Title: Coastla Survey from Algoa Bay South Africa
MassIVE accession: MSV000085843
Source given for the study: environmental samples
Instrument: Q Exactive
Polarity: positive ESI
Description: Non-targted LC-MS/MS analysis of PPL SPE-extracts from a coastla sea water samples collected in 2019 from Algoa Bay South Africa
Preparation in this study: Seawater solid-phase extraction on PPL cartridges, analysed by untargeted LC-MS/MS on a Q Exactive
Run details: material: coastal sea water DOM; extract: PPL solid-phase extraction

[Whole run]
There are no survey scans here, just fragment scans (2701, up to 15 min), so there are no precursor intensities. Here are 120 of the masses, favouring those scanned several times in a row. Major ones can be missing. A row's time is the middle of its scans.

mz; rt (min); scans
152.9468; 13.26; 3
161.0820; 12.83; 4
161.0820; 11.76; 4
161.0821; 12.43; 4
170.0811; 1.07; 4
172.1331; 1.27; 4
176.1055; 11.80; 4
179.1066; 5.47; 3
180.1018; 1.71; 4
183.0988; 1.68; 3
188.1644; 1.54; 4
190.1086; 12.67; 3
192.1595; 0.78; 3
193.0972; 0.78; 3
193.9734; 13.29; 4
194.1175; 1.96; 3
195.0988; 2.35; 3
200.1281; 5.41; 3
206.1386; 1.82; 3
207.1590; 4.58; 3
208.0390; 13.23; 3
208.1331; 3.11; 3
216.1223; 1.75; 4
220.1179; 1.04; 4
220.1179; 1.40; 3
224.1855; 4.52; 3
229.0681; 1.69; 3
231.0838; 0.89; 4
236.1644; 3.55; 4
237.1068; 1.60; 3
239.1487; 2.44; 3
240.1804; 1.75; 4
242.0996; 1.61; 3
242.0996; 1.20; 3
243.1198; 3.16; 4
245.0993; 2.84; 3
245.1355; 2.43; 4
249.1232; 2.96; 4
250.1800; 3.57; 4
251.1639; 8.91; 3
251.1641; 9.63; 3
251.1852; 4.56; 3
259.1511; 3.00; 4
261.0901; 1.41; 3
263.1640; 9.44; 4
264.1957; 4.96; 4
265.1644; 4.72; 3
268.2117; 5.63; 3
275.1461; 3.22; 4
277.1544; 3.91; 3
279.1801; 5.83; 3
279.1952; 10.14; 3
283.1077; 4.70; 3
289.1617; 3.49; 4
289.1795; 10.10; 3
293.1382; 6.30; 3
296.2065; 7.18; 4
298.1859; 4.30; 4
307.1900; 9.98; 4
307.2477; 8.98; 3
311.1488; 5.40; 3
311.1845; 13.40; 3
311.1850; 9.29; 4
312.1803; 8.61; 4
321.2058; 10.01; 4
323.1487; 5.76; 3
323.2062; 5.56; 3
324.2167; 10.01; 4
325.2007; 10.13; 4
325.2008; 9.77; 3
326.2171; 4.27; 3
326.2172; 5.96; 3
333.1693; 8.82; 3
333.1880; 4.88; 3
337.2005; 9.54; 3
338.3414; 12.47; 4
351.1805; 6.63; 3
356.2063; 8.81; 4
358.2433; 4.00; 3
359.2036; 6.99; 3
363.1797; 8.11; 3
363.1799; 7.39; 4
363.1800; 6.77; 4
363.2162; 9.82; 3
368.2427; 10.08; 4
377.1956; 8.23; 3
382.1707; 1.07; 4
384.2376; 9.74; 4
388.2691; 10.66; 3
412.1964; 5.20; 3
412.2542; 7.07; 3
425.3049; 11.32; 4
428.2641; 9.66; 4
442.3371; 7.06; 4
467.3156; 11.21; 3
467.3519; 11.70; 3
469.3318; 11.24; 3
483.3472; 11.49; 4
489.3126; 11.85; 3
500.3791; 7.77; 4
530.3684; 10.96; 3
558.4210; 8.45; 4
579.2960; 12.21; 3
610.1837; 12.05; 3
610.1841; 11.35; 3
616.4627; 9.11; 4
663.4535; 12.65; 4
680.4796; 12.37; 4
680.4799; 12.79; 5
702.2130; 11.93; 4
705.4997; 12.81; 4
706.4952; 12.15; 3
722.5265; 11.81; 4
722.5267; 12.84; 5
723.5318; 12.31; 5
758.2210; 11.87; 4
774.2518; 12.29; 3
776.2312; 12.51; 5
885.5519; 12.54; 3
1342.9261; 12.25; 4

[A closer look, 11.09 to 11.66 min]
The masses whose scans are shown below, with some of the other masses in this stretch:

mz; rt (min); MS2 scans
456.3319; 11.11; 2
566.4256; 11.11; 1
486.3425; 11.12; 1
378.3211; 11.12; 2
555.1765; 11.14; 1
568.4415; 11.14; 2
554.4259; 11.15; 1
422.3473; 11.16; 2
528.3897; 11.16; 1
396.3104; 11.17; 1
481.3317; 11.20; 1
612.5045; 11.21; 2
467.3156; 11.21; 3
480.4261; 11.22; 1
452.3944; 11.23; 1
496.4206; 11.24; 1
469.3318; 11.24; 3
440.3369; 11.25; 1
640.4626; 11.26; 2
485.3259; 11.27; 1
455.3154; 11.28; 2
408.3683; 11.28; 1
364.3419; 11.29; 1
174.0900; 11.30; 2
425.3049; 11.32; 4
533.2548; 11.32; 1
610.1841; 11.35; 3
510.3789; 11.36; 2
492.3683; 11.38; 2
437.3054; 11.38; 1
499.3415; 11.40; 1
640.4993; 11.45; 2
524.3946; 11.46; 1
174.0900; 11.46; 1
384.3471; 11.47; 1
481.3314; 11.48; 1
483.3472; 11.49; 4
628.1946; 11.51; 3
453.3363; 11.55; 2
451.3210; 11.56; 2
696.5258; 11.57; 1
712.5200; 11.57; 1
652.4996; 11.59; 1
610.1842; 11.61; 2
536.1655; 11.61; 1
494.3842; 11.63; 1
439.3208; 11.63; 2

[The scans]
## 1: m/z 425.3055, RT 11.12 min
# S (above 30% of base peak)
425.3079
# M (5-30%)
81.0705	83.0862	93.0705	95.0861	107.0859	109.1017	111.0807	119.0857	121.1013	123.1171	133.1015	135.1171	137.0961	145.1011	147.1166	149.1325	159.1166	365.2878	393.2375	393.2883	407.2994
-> By mass alone: 159.1166 C12H15+, 149.1325 C11H17+, 147.1166 C11H15+, 145.1011 C11H13+, 137.0961 C9H13O+, 135.1171 C10H15+, 123.1171 C9H15+, 119.0857 C9H11+, 111.0807 C7H11O+, 107.0859 C8H11+.

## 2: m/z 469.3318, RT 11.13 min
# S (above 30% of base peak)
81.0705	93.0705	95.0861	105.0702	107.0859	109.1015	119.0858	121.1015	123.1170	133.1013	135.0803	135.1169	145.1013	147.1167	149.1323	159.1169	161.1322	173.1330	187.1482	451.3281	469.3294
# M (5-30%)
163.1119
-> Tentative composition C30H45O4+. A better scan would help confirm this.
Assigned peaks: 81.0705: C6H9+; 93.0705: C7H9+; 95.0861: C7H11+; 105.0702: C8H9+; 107.0859: C8H11+; 109.1015: C8H13+; 119.0858: C9H11+; 123.1170: C9H15+; 135.0803: C9H11O+; 135.1169: C10H15+; 145.1013: C11H13+; 147.1167: C11H15+; 149.1323: C11H17+; 159.1169: C12H15+; 161.1322: C12H17+; 163.1119: C11H15O+; 173.1330: C13H17+; 187.1482: C14H19+; 469.3294: precursor

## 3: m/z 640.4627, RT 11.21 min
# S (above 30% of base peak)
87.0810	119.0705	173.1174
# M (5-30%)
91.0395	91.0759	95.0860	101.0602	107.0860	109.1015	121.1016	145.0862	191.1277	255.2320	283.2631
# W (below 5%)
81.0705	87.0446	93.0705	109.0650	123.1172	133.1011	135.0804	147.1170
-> Tentative composition C32H66NO11+. The call may need more than this one scan.
Assigned peaks: 81.0705: C6H9+; 87.0446: C4H7O2+; 87.0810: C5H11O+; 91.0395: C3H7O3+; 91.0759: C4H11O2+; 93.0705: C7H9+; 95.0860: C7H11+; 101.0602: C5H9O2+; 107.0860: C8H11+; 109.1015: C8H13+; 119.0705: C5H11O3+; 145.0862: C7H13O3+; 147.1170: C11H15+; 173.1174: C9H17O3+; 191.1277: C9H19O4+; 255.2320: C16H31O2+; 283.2631: C18H35O2+
Structure candidates for C32H62O11 [M+NH4]+, most likely first: CCCCCCCCC(=O)OCCOCCOCCOCCOCCOCCOCCOCCOC(=O)CCCCCC 0.40; not listed 0.60

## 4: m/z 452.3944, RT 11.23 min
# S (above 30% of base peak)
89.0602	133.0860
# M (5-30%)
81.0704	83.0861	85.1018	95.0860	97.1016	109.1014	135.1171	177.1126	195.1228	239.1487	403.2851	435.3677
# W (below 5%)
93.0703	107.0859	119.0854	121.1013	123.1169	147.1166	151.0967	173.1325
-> Ion C24H54NO6+, likely [M+NH4]+ of C24H50O6; structure open. Likely class: Organooxygen compounds.
Assigned peaks: 81.0704: C6H9+; 83.0861: C6H11+; 85.1018: C6H13+; 95.0860: C7H11+; 97.1016: C7H13+; 107.0859: C8H11+; 109.1014: C8H13+; 119.0854: C9H11+; 123.1169: C9H15+; 135.1171: C10H15+; 151.0967: C6H15O4+; 173.1325: C13H17+; 195.1228: C8H19O5+; 239.1487: C10H23O6+; 435.3677: C24H51O6+
Structure candidates for C24H50O6 [M+NH4]+, most likely first: CCCCCCCCCCCCCCOCCOCCOCCOCCOCCO 0.52; not listed 0.48

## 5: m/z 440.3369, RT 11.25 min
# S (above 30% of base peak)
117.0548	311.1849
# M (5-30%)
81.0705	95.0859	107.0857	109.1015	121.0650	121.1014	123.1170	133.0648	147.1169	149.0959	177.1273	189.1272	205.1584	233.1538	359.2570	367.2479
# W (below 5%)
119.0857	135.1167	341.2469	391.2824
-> Composition C25H46NO5+; not identified further.
Assigned peaks: 81.0705: C6H9+; 95.0859: C7H11+; 107.0857: C8H11+; 109.1015: C8H13+; 117.0548: C5H9O3+; 119.0857: C9H11+; 121.0650: C8H9O+; 123.1170: C9H15+; 133.0648: C9H9O+; 135.1167: C10H15+; 147.1169: C11H15+; 149.0959: C10H13O+; 177.1273: C12H17O+; 189.1272: C13H17O+; 205.1584: C14H21O+; 233.1538: C15H21O2+; 311.1849: C17H27O5+; 341.2469: C23H33O2+; 367.2479: C21H35O5+

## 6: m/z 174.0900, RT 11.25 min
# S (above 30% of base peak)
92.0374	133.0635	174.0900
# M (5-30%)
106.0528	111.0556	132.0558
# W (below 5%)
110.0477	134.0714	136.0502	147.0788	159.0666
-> Precursor loses HCN to 147.0788. By mass alone: 132.0558 C7H6N3+.

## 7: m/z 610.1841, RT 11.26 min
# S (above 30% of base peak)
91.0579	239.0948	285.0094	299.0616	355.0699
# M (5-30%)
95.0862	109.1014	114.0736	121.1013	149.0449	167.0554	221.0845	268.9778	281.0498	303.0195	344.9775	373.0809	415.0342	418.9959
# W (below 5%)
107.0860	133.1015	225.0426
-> Likely siloxane background ion.

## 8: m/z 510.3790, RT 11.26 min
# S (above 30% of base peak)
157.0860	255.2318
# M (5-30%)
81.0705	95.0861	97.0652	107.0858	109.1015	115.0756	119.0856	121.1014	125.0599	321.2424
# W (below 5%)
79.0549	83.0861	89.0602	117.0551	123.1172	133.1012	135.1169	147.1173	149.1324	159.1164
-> Tentative composition C29H52NO6+.
Assigned peaks: 79.0549: C6H7+; 81.0705: C6H9+; 83.0861: C6H11+; 95.0861: C7H11+; 97.0652: C6H9O+; 107.0858: C8H11+; 109.1015: C8H13+; 115.0756: C6H11O2+; 119.0856: C9H11+; 123.1172: C9H15+; 125.0599: C7H9O2+; 135.1169: C10H15+; 157.0860: C8H13O3+; 159.1164: C12H15+; 255.2318: C16H31O2+; 321.2424: C20H33O3+

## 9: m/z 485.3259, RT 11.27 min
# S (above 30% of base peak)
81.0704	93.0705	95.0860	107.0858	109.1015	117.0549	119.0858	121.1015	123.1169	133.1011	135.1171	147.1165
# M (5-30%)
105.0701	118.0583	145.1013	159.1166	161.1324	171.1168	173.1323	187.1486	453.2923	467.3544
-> Ranked ion formulas (unconfirmed): C30H45O5+ 0.86. Assuming C30H45O5+: assigned ions: 187.1486 C14H19+, 173.1323 C13H17+, 171.1168 C13H15+, 161.1324 C12H17+, 159.1166 C12H15+, 147.1165 C11H15+, 145.1013 C11H13+, 135.1171 C10H15+, 123.1169 C9H15+, 119.0858 C9H11+, 117.0549 C5H9O3+, 109.1015 C8H13+, 107.0858 C8H11+, 105.0701 C8H9+, 95.0860 C7H11+, 93.0705 C7H9+, 81.0704 C6H9+.

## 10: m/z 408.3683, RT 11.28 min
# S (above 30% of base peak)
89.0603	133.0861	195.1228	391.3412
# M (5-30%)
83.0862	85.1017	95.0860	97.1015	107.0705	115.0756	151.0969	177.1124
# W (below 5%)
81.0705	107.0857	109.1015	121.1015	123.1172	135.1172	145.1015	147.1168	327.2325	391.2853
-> Tentatively 2-[2-[2-(2-tetradecoxyethoxy)ethoxy]ethoxy]ethanol, CCCCCCCCCCCCCCOCCOCCOCCOCCO or a related isomer (C22H46O5, [M+NH4]+). Likely class: Organooxygen compounds.
Assigned peaks: 83.0862: C6H11+; 85.1017: C6H13+; 95.0860: C7H11+; 97.1015: C7H13+; 107.0705: C4H11O3+; 109.1015: C8H13+; 115.0756: C6H11O2+; 147.1168: C11H15+; 151.0969: C6H15O4+; 195.1228: C8H19O5+; 391.3412: C22H47O5+

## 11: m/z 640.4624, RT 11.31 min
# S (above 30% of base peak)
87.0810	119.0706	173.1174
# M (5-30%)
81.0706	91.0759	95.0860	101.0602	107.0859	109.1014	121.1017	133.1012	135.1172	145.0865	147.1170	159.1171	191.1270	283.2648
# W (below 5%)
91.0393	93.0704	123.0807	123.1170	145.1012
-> By mass alone: 173.1174 C9H17O3+, 159.1171 C12H15+, 147.1170 C11H15+, 135.1172 C10H15+, 119.0706 C5H11O3+, 109.1014 C8H13+, 107.0859 C8H11+, 101.0602 C5H9O2+, 95.0860 C7H11+.

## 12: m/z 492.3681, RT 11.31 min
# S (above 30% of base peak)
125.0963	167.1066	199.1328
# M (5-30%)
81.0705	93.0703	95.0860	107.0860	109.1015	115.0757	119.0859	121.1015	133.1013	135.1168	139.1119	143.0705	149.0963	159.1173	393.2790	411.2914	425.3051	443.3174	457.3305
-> Composition C29H50NO5+; not identified further.
Assigned peaks: 81.0705: C6H9+; 93.0703: C7H9+; 95.0860: C7H11+; 107.0860: C8H11+; 109.1015: C8H13+; 115.0757: C6H11O2+; 119.0859: C9H11+; 125.0963: C8H13O+; 135.1168: C10H15+; 139.1119: C9H15O+; 143.0705: C7H11O3+; 149.0963: C10H13O+; 159.1173: C12H15+; 167.1066: C10H15O2+; 199.1328: C11H19O3+; 393.2790: C27H37O2+; 425.3051: C28H41O3+; 457.3305: C29H45O4+

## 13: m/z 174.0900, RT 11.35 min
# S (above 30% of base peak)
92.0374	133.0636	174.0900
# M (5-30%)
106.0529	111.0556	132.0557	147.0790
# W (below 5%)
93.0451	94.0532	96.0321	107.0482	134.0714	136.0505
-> Precursor loses HCN to 147.0790. By mass alone: 134.0714 C7H8N3+, 132.0557 C7H6N3+.

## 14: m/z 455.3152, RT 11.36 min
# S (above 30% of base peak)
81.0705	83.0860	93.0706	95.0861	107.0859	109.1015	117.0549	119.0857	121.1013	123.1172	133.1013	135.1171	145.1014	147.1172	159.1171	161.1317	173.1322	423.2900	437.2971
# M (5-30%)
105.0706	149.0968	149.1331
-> Tentative composition C29H43O4+.
Assigned peaks: 81.0705: C6H9+; 83.0860: C6H11+; 93.0706: C7H9+; 95.0861: C7H11+; 105.0706: C8H9+; 107.0859: C8H11+; 109.1015: C8H13+; 117.0549: C5H9O3+; 119.0857: C9H11+; 123.1172: C9H15+; 135.1171: C10H15+; 145.1014: C11H13+; 147.1172: C11H15+; 149.0968: C10H13O+; 149.1331: C11H17+; 159.1171: C12H15+; 161.1317: C12H17+; 173.1322: C13H17+; 423.2900: C28H39O3+
Structure candidates for C29H46O6 [M+H-2H2O]+, most likely first: CCC1C(=O)C2C3CCC(C(C)CC(C(=O)OC)C(=O)OC)C3(C)CCC2C2(C)CCC(O)CC12 0.06; COC(=O)CCC(C)C1CCC2(C)C3CCC4C(C)(C(=O)OC)C(O)CC(O)C45CC35CCC12C 0.04; not listed 0.90

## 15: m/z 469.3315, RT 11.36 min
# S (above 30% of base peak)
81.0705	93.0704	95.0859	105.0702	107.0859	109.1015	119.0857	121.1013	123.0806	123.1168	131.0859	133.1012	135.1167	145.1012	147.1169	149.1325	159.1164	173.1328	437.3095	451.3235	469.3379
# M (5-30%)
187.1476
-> [M+H]+ of C30H44O4; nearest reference CC1(C(=O)O)CCC2(C)CCC3(C)C(=C2C1)CC(=O)C1C2(C)CCC(=O)C(C)(C)C2CCC13C, or a close isomer.
Assigned peaks: 81.0705: C6H9+; 93.0704: C7H9+; 95.0859: C7H11+; 105.0702: C8H9+; 107.0859: C8H11+; 109.1015: C8H13+; 119.0857: C9H11+; 123.0806: C8H11O+; 123.1168: C9H15+; 131.0859: C10H11+; 135.1167: C10H15+; 145.1012: C11H13+; 147.1169: C11H15+; 149.1325: C11H17+; 159.1164: C12H15+; 173.1328: C13H17+; 187.1476: C14H19+

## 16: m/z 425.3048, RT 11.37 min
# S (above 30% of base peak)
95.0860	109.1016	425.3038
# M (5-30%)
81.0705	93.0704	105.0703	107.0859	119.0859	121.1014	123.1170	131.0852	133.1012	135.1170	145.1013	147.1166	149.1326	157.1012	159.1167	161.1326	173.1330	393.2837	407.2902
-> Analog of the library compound (CC(=CCCC(C)C1CCC2(C)C3=CCC4C(C)(C)C(=O)CCC4(C)C3CCC12C)C(=O)O); mass difference -30.0470, -C2H6. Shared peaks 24, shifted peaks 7. Likely C28H40O3, observed as [M+H]+. The link is tentative.
Assigned peaks: 81.0705: C6H9+; 93.0704: C7H9+; 95.0860: C7H11+; 105.0703: C8H9+; 107.0859: C8H11+; 109.1016: C8H13+; 119.0859: C9H11+; 123.1170: C9H15+; 131.0852: C10H11+; 135.1170: C10H15+; 145.1013: C11H13+; 147.1166: C11H15+; 149.1326: C11H17+; 157.1012: C12H13+; 159.1167: C12H15+; 161.1326: C12H17+; 173.1330: C13H17+; 425.3038: precursor

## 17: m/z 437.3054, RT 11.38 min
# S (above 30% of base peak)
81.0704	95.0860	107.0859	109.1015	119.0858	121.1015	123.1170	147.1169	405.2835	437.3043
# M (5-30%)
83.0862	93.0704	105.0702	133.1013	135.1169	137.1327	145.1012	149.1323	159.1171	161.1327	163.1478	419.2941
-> Composition C29H41O3+; not identified further.
Assigned peaks: 81.0704: C6H9+; 83.0862: C6H11+; 93.0704: C7H9+; 95.0860: C7H11+; 105.0702: C8H9+; 107.0859: C8H11+; 109.1015: C8H13+; 119.0858: C9H11+; 123.1170: C9H15+; 135.1169: C10H15+; 137.1327: C10H17+; 145.1012: C11H13+; 147.1169: C11H15+; 149.1323: C11H17+; 159.1171: C12H15+; 161.1327: C12H17+; 163.1478: C12H19+; 419.2941: C29H39O2+; 437.3043: precursor

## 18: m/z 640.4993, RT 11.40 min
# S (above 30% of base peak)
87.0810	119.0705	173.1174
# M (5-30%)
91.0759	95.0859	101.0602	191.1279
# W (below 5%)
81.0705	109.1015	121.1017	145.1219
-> By mass alone: 173.1174 C9H17O3+, 119.0705 C5H11O3+, 101.0602 C5H9O2+, 95.0859 C7H11+.

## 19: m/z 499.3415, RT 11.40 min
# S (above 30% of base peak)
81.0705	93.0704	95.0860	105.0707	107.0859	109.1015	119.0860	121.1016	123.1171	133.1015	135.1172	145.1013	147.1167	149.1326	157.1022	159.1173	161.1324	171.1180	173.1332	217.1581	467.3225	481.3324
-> Composition C31H47O5+; not identified further. Likely class: Prenol lipids.
Assigned peaks: 81.0705: C6H9+; 93.0704: C7H9+; 95.0860: C7H11+; 105.0707: C8H9+; 107.0859: C8H11+; 109.1015: C8H13+; 119.0860: C9H11+; 123.1171: C9H15+; 135.1172: C10H15+; 145.1013: C11H13+; 147.1167: C11H15+; 149.1326: C11H17+; 157.1022: C12H13+; 159.1173: C12H15+; 161.1324: C12H17+; 173.1332: C13H17+; 217.1581: C15H21O+; 481.3324: C31H45O4+

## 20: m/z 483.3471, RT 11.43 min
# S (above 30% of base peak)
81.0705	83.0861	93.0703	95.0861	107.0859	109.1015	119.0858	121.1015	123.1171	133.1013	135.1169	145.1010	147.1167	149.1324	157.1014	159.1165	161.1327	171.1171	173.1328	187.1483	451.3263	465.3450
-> By mass alone: 173.1328 C13H17+, 171.1171 C13H15+, 161.1327 C12H17+, 159.1165 C12H15+, 157.1014 C12H13+, 149.1324 C11H17+, 147.1167 C11H15+, 145.1010 C11H13+, 135.1169 C10H15+, 123.1171 C9H15+, 119.0858 C9H11+, 109.1015 C8H13+, 107.0859 C8H11+, 93.0703 C7H9+.

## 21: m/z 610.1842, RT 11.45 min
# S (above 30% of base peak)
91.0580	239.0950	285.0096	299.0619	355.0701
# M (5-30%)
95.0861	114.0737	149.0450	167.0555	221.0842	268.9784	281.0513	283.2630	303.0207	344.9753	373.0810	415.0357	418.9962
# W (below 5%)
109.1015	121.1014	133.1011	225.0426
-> Likely siloxane background ion.

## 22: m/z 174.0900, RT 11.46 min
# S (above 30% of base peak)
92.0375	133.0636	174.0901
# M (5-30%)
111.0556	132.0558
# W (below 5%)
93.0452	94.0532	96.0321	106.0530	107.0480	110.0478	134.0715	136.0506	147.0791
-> By mass alone: 134.0715 C7H8N3+, 132.0558 C7H6N3+.

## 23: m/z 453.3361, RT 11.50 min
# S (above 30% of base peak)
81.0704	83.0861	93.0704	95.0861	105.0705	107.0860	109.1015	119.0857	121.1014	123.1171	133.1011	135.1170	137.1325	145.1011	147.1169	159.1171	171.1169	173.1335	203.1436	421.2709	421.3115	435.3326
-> Precursor loses CH4O to 421.3115. By mass alone: 171.1169 C13H15+, 159.1171 C12H15+, 147.1169 C11H15+, 145.1011 C11H13+, 137.1325 C10H17+, 135.1170 C10H15+, 123.1171 C9H15+, 119.0857 C9H11+, 109.1015 C8H13+, 107.0860 C8H11+, 93.0704 C7H9+.

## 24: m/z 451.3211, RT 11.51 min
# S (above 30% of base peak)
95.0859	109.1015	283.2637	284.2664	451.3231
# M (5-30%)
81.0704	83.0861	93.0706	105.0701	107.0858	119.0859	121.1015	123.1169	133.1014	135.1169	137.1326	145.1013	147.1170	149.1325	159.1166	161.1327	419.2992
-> Composition C30H43O3+; not identified further. A better scan would help confirm this.
Assigned peaks: 81.0704: C6H9+; 83.0861: C6H11+; 93.0706: C7H9+; 95.0859: C7H11+; 105.0701: C8H9+; 107.0858: C8H11+; 109.1015: C8H13+; 119.0859: C9H11+; 123.1169: C9H15+; 135.1169: C10H15+; 137.1326: C10H17+; 145.1013: C11H13+; 147.1170: C11H15+; 149.1325: C11H17+; 159.1166: C12H15+; 161.1327: C12H17+; 283.2637: C18H35O2+; 451.3231: precursor

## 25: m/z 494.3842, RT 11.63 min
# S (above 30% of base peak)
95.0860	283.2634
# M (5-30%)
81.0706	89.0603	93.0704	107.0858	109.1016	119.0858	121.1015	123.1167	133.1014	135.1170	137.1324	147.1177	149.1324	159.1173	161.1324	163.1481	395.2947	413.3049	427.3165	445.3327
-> Ion C29H52NO5+, likely [M+NH4]+ of C29H48O5; structure open.
Assigned peaks: 81.0706: C6H9+; 93.0704: C7H9+; 95.0860: C7H11+; 107.0858: C8H11+; 109.1016: C8H13+; 119.0858: C9H11+; 123.1167: C9H15+; 135.1170: C10H15+; 137.1324: C10H17+; 147.1177: C11H15+; 149.1324: C11H17+; 159.1173: C12H15+; 161.1324: C12H17+; 163.1481: C12H19+; 283.2634: C18H35O2+; 395.2947: C27H39O2+; 413.3049: C27H41O3+

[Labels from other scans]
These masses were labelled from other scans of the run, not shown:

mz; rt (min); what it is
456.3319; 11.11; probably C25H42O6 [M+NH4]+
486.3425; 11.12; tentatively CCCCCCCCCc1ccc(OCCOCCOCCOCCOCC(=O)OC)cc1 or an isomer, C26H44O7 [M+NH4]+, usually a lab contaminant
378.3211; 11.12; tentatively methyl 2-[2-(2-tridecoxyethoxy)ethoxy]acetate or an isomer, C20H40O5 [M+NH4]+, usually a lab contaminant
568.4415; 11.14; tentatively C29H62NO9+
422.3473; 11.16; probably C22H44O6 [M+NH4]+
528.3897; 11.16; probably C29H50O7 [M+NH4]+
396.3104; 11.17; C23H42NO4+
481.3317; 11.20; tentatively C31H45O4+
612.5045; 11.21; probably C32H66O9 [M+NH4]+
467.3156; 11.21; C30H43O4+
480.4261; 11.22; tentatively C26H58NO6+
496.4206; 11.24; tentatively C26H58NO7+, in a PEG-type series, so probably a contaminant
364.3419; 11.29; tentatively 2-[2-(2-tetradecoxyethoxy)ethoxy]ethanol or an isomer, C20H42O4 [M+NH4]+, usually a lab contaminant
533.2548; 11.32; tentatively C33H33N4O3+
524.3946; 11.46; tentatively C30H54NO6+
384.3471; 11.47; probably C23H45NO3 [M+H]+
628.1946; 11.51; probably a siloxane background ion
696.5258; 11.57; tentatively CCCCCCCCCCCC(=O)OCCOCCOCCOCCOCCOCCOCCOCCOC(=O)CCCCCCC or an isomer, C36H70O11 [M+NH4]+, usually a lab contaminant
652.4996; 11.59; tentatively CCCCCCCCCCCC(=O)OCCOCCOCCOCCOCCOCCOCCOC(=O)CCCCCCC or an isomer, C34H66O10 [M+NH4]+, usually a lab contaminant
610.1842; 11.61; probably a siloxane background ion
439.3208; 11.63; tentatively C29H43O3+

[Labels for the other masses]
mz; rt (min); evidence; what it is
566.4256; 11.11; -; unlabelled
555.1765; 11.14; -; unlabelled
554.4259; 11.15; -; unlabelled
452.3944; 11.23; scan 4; probably C24H50O6 [M+NH4]+, in a PEG-type series, so probably a contaminant
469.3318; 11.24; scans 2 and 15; tentatively CC1(C(=O)O)CCC2(C)CCC3(C)C(=C2C1)CC(=O)C1C2(C)CCC(=O)C(C)(C)C2CCC13C or an isomer, C30H44O4 [M+H]+
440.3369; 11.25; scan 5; C25H46NO5+
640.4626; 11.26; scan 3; tentatively C32H66NO11+
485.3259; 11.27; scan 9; unlabelled
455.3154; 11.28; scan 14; tentatively C29H43O4+
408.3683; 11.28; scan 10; tentatively 2-[2-[2-(2-tetradecoxyethoxy)ethoxy]ethoxy]ethanol or an isomer, C22H46O5 [M+NH4]+, usually a lab contaminant
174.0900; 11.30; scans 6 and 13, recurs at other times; unlabelled (perhaps background, or a peak's tail)
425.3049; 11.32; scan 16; probably C28H40O3 [M+H]+
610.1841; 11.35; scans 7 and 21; probably a siloxane background ion
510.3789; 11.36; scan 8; tentatively C29H52NO6+
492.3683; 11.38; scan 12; C29H50NO5+
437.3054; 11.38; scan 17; C29H41O3+
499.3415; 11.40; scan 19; C31H47O5+
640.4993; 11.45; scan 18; unlabelled
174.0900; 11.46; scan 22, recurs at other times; unlabelled (perhaps background, or a peak's tail)
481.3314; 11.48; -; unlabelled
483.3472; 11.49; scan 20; unlabelled
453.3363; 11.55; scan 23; unlabelled
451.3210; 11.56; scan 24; probably C30H43O3+
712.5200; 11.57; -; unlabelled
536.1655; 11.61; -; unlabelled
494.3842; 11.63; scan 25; probably C29H48O5 [M+NH4]+